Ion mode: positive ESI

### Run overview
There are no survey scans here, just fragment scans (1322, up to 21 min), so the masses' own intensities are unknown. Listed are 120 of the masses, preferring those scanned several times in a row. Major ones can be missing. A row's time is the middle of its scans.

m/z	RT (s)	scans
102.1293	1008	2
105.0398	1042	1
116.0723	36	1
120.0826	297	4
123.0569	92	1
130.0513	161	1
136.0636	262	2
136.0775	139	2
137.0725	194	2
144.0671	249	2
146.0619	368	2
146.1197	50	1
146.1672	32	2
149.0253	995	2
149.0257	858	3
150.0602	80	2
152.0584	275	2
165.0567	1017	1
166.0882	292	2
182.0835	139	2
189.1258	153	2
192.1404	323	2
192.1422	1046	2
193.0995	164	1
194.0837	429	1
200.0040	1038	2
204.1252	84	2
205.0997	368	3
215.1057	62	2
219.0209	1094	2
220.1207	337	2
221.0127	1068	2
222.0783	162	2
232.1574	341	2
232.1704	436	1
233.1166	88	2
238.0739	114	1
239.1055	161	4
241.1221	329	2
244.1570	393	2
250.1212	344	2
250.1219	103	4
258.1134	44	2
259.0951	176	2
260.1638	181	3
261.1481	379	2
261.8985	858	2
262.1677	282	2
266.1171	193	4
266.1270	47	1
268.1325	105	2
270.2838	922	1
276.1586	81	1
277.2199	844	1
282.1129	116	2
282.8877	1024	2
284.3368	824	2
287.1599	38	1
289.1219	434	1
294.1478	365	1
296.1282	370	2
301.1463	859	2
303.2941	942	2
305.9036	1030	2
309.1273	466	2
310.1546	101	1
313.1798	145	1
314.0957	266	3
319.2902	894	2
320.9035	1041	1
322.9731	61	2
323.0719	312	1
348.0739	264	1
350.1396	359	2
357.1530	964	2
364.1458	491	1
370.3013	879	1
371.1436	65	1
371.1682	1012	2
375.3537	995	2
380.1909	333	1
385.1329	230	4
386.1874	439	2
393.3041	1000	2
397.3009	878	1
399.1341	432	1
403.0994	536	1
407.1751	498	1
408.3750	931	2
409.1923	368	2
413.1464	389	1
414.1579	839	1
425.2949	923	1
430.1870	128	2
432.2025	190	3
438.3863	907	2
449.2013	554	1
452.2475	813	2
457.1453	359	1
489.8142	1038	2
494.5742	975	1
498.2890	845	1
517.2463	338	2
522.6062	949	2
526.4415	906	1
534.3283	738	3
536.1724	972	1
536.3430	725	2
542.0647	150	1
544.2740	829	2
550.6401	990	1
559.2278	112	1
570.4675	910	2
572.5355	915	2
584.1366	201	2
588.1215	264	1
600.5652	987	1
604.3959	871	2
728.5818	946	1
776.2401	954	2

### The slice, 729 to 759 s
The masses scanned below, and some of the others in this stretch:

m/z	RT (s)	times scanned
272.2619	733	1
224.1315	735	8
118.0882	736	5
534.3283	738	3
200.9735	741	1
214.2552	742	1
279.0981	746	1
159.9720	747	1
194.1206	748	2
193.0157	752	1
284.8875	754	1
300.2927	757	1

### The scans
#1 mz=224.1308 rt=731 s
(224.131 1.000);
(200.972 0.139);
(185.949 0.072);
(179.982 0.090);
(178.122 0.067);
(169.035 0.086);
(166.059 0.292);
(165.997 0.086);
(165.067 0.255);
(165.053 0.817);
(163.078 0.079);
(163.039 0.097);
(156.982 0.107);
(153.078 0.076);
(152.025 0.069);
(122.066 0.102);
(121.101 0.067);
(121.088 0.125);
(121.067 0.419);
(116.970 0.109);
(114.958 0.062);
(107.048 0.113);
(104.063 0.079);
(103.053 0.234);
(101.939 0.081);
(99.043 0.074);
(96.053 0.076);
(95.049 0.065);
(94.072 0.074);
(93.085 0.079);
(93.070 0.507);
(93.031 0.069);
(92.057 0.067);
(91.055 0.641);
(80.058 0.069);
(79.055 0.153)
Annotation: Tentative composition C12H18NO3+. (p = 0.83).
Peaks:
  224.131: C12H18NO3+ precursor
  178.122: C11H16NO+ loss of CH2O2
  165.053: C9H9O3+ loss of C3H9N
  121.101: C9H13+
  121.088: C5H13O3+
  107.048: C7H7O+
  103.053: C8H7+
  99.043: C5H7O2+
  95.049: C6H7O+
  93.070: C7H9+
  91.055: C7H7+
  79.055: C6H7+

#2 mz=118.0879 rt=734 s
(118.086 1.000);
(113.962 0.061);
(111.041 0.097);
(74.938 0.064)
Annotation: Tentative composition C5H12NO2+.

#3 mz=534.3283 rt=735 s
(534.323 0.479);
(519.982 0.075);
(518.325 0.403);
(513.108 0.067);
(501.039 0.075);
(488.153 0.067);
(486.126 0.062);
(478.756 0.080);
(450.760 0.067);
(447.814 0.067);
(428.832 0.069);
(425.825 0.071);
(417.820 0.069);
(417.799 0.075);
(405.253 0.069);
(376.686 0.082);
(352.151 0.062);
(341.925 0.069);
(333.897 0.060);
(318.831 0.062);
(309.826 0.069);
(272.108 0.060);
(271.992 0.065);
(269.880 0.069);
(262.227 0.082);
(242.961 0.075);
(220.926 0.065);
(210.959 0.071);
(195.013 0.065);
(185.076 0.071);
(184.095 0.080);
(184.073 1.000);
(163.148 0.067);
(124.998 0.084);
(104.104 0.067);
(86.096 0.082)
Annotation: A weak lead: PC 18:2, C26H48NO8P, [M+H]+. (p = 0.58).
Peaks:
  534.323: C26H49NO8P+ precursor
  352.151: C14H27NO7P+
  184.095: C9H14NO3+
  184.073: C5H15NO4P+
  163.148: C12H19+
  124.998: C2H6O4P+
  86.096: C5H12N+

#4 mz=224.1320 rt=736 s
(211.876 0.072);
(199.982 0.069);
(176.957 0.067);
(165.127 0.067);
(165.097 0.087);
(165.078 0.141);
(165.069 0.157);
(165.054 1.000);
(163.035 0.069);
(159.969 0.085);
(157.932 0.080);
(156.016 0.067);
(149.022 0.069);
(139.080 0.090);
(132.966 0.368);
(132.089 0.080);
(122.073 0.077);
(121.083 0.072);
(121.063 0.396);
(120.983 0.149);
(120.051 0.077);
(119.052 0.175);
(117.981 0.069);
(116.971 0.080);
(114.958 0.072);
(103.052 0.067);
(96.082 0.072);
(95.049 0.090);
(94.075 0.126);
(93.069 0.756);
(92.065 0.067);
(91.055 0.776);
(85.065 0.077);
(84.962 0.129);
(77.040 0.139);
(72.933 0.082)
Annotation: Tentative composition C12H18NO3+. (p = 0.83).
Peaks:
  165.127: C11H17O+ loss of CHNO2
  165.054: C9H9O3+ loss of C3H9N
  121.063: C8H9O+
  96.082: C6H10N+
  95.049: C6H7O+
  93.069: C7H9+
  91.055: C7H7+
  85.065: C5H9O+
  77.040: C6H5+

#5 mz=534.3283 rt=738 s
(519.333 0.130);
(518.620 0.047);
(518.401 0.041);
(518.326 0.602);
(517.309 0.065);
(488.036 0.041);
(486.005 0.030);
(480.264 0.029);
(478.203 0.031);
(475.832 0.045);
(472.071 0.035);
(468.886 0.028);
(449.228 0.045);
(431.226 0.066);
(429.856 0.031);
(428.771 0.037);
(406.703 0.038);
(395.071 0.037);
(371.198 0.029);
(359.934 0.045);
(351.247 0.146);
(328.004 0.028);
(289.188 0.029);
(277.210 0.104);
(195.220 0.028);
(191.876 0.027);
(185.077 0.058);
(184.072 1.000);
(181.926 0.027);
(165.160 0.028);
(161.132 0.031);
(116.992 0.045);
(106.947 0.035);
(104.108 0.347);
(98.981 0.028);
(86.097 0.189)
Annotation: Tentative composition C26H49NO8P+. This scan alone may not settle the call. (p = 0.78).
Peaks:
  449.228: C21H38O8P+ loss of C5H11N
  184.072: C5H15NO4P+
  104.108: C5H14NO+
  86.097: C5H12N+

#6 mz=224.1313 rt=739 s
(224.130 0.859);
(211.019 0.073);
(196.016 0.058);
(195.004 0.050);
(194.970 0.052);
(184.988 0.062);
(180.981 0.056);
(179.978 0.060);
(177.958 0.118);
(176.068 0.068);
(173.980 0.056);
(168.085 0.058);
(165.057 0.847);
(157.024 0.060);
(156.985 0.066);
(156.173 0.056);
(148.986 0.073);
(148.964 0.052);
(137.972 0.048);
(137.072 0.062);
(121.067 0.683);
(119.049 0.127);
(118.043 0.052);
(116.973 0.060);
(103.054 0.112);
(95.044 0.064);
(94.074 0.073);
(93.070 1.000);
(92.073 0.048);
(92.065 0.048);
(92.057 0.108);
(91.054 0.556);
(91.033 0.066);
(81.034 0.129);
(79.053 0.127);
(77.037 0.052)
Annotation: Tentative composition C12H18NO3+. This scan alone may not settle the call. (p = 0.87).
Peaks:
  224.130: C12H18NO3+ precursor
  165.057: C9H9O3+ loss of C3H9N
  119.049: C8H7O+
  103.054: C8H7+
  93.070: C7H9+
  91.054: C7H7+
  81.034: C5H5O+
  79.053: C6H7+
  77.037: C6H5+

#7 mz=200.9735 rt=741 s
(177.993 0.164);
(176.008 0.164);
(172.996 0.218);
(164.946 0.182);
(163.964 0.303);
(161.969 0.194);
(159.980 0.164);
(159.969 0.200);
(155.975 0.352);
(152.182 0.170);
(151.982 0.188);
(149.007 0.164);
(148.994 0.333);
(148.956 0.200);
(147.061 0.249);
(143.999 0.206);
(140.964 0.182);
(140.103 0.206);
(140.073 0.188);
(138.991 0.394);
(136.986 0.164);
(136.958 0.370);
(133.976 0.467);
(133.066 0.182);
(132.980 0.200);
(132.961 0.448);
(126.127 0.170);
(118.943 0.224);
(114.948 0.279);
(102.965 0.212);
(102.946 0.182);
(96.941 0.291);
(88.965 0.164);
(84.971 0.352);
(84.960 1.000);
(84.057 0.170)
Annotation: No confident match or formula.

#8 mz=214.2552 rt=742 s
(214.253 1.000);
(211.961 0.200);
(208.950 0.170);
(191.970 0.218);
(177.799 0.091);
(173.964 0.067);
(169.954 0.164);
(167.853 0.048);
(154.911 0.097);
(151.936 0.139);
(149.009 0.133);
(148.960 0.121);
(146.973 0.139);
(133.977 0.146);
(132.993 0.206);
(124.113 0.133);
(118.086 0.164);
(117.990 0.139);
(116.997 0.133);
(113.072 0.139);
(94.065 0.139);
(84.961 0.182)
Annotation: Tentative composition C14H32N+. Much of the strong signal is not assigned to this ion.

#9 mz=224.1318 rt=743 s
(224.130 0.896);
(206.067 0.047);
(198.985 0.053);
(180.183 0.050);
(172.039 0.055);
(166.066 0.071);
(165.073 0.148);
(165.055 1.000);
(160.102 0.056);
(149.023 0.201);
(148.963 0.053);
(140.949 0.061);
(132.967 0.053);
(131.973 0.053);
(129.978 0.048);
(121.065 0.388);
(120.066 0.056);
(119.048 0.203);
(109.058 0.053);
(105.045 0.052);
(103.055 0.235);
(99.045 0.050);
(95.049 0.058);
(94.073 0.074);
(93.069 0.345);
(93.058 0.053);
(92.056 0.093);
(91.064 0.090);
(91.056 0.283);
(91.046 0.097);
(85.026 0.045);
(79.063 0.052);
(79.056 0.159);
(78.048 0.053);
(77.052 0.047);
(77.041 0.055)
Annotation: Tentative composition C12H18NO3+. (p = 0.86).
Peaks:
  224.130: C12H18NO3+ precursor
  165.055: C9H9O3+ loss of C3H9N
  121.065: C8H9O+
  120.066: C4H10NO3+
  119.048: C8H7O+
  103.055: C8H7+
  99.045: C5H7O2+
  95.049: C6H7O+
  93.069: C7H9+
  91.056: C7H7+
  79.056: C6H7+

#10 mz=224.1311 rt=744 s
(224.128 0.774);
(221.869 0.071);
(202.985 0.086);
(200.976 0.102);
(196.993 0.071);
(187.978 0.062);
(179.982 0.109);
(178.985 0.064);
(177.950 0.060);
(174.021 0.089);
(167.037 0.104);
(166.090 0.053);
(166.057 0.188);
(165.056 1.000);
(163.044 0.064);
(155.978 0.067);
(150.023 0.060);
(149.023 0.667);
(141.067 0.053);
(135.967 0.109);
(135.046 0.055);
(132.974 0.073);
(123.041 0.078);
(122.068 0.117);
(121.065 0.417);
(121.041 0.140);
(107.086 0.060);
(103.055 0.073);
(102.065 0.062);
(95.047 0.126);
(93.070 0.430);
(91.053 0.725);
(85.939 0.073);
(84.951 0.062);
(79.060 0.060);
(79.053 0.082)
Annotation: Tentative composition C12H18NO3+. (p = 0.83).
Peaks:
  224.128: C12H18NO3+ precursor
  165.056: C9H9O3+ loss of C3H9N
  135.046: C8H7O2+ loss of C4H11NO
  121.065: C8H9O+
  107.086: C8H11+
  103.055: C8H7+
  93.070: C7H9+
  91.053: C7H7+
  79.053: C6H7+

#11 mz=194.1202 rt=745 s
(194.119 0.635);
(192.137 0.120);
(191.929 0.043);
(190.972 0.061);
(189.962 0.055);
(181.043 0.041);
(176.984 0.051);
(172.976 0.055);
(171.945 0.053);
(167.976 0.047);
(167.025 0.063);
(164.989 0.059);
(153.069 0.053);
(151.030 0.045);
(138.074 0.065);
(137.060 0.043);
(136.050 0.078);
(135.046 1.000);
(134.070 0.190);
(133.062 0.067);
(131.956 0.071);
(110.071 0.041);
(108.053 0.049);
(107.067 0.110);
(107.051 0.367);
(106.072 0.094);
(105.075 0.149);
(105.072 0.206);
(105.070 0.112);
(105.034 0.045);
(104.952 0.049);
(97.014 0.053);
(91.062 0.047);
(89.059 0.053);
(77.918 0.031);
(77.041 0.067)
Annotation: Tentative composition C11H16NO2+. Much of the strong signal is not assigned to this ion.

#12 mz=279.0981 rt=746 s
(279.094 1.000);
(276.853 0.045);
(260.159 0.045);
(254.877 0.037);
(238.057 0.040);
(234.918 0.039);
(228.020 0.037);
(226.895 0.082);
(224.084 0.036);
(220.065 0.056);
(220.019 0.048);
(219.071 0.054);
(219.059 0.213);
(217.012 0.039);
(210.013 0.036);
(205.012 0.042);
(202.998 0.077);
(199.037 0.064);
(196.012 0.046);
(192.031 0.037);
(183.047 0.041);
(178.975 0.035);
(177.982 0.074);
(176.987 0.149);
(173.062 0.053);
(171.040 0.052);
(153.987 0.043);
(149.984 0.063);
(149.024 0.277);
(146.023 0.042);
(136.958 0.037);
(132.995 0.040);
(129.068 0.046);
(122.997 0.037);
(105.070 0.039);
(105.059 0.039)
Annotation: Tentative composition C18H16OP+. This scan alone may not settle the call.

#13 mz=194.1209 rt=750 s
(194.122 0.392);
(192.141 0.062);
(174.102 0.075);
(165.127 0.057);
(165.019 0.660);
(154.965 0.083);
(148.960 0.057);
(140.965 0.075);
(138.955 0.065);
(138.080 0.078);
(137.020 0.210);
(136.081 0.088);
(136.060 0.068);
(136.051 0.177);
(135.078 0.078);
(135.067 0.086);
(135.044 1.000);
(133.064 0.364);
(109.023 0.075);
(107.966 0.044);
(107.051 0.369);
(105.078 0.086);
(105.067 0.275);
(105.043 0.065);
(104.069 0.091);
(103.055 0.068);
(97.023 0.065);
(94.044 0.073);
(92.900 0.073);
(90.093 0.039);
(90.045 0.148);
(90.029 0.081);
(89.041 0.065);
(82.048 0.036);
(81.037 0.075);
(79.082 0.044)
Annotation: Tentative composition C11H16NO2+. (p = 0.86).
Peaks:
  135.044: C8H7O2+ loss of C3H9N
  133.064: C9H9O+ loss of C2H7NO
  107.051: C7H7O+ loss of C4H9NO
  104.069: C4H10NO2+ loss of C7H6
  103.055: C8H7+ loss of C3H9NO2

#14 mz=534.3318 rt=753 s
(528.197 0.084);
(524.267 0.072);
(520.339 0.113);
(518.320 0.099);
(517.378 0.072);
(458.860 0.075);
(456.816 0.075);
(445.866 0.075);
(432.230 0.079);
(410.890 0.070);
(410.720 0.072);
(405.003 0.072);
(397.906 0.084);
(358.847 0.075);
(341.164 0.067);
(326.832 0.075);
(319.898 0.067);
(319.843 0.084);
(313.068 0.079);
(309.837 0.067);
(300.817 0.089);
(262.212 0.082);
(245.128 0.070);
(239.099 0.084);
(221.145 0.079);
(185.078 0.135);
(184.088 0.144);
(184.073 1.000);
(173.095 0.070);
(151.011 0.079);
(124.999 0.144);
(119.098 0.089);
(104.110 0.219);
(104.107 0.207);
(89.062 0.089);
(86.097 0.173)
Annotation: By mass alone: 104.107 C5H14NO+, 86.097 C5H12N+. Often a marker: 104.107 (choline); isomers are possible.

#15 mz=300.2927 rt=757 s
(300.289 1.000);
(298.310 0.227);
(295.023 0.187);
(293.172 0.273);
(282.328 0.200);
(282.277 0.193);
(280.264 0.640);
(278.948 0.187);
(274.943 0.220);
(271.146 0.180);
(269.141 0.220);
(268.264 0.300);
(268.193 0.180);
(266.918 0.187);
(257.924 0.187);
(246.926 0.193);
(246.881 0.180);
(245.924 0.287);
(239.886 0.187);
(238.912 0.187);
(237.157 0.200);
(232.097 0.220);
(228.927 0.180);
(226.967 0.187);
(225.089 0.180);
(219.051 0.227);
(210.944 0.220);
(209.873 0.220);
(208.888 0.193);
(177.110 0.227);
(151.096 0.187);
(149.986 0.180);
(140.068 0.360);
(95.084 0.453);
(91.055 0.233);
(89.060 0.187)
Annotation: Composition C18H38NO2+; not identified further. Much of the strong signal is not assigned to this ion.

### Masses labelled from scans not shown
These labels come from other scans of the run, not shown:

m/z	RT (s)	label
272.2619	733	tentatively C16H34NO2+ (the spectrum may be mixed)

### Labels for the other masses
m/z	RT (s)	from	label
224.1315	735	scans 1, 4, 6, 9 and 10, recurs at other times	tentatively C12H18NO3+ (perhaps background, or a peak's tail)
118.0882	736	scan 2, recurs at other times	tentatively C5H12NO2+ (perhaps background, or a peak's tail)
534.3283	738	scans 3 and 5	tentatively PC 18:2, C26H48NO8P [M+H]+
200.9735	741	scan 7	unassigned
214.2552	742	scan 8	tentatively C14H32N+ (the spectrum may be mixed)
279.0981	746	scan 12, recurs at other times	tentatively C18H16OP+ (perhaps background, or a peak's tail)
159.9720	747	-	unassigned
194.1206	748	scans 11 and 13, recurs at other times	tentatively C11H16NO2+ (the spectrum may be mixed) (perhaps background, or a peak's tail)
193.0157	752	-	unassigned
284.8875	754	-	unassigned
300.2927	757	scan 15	probably C18H38NO2+ (the spectrum may be mixed)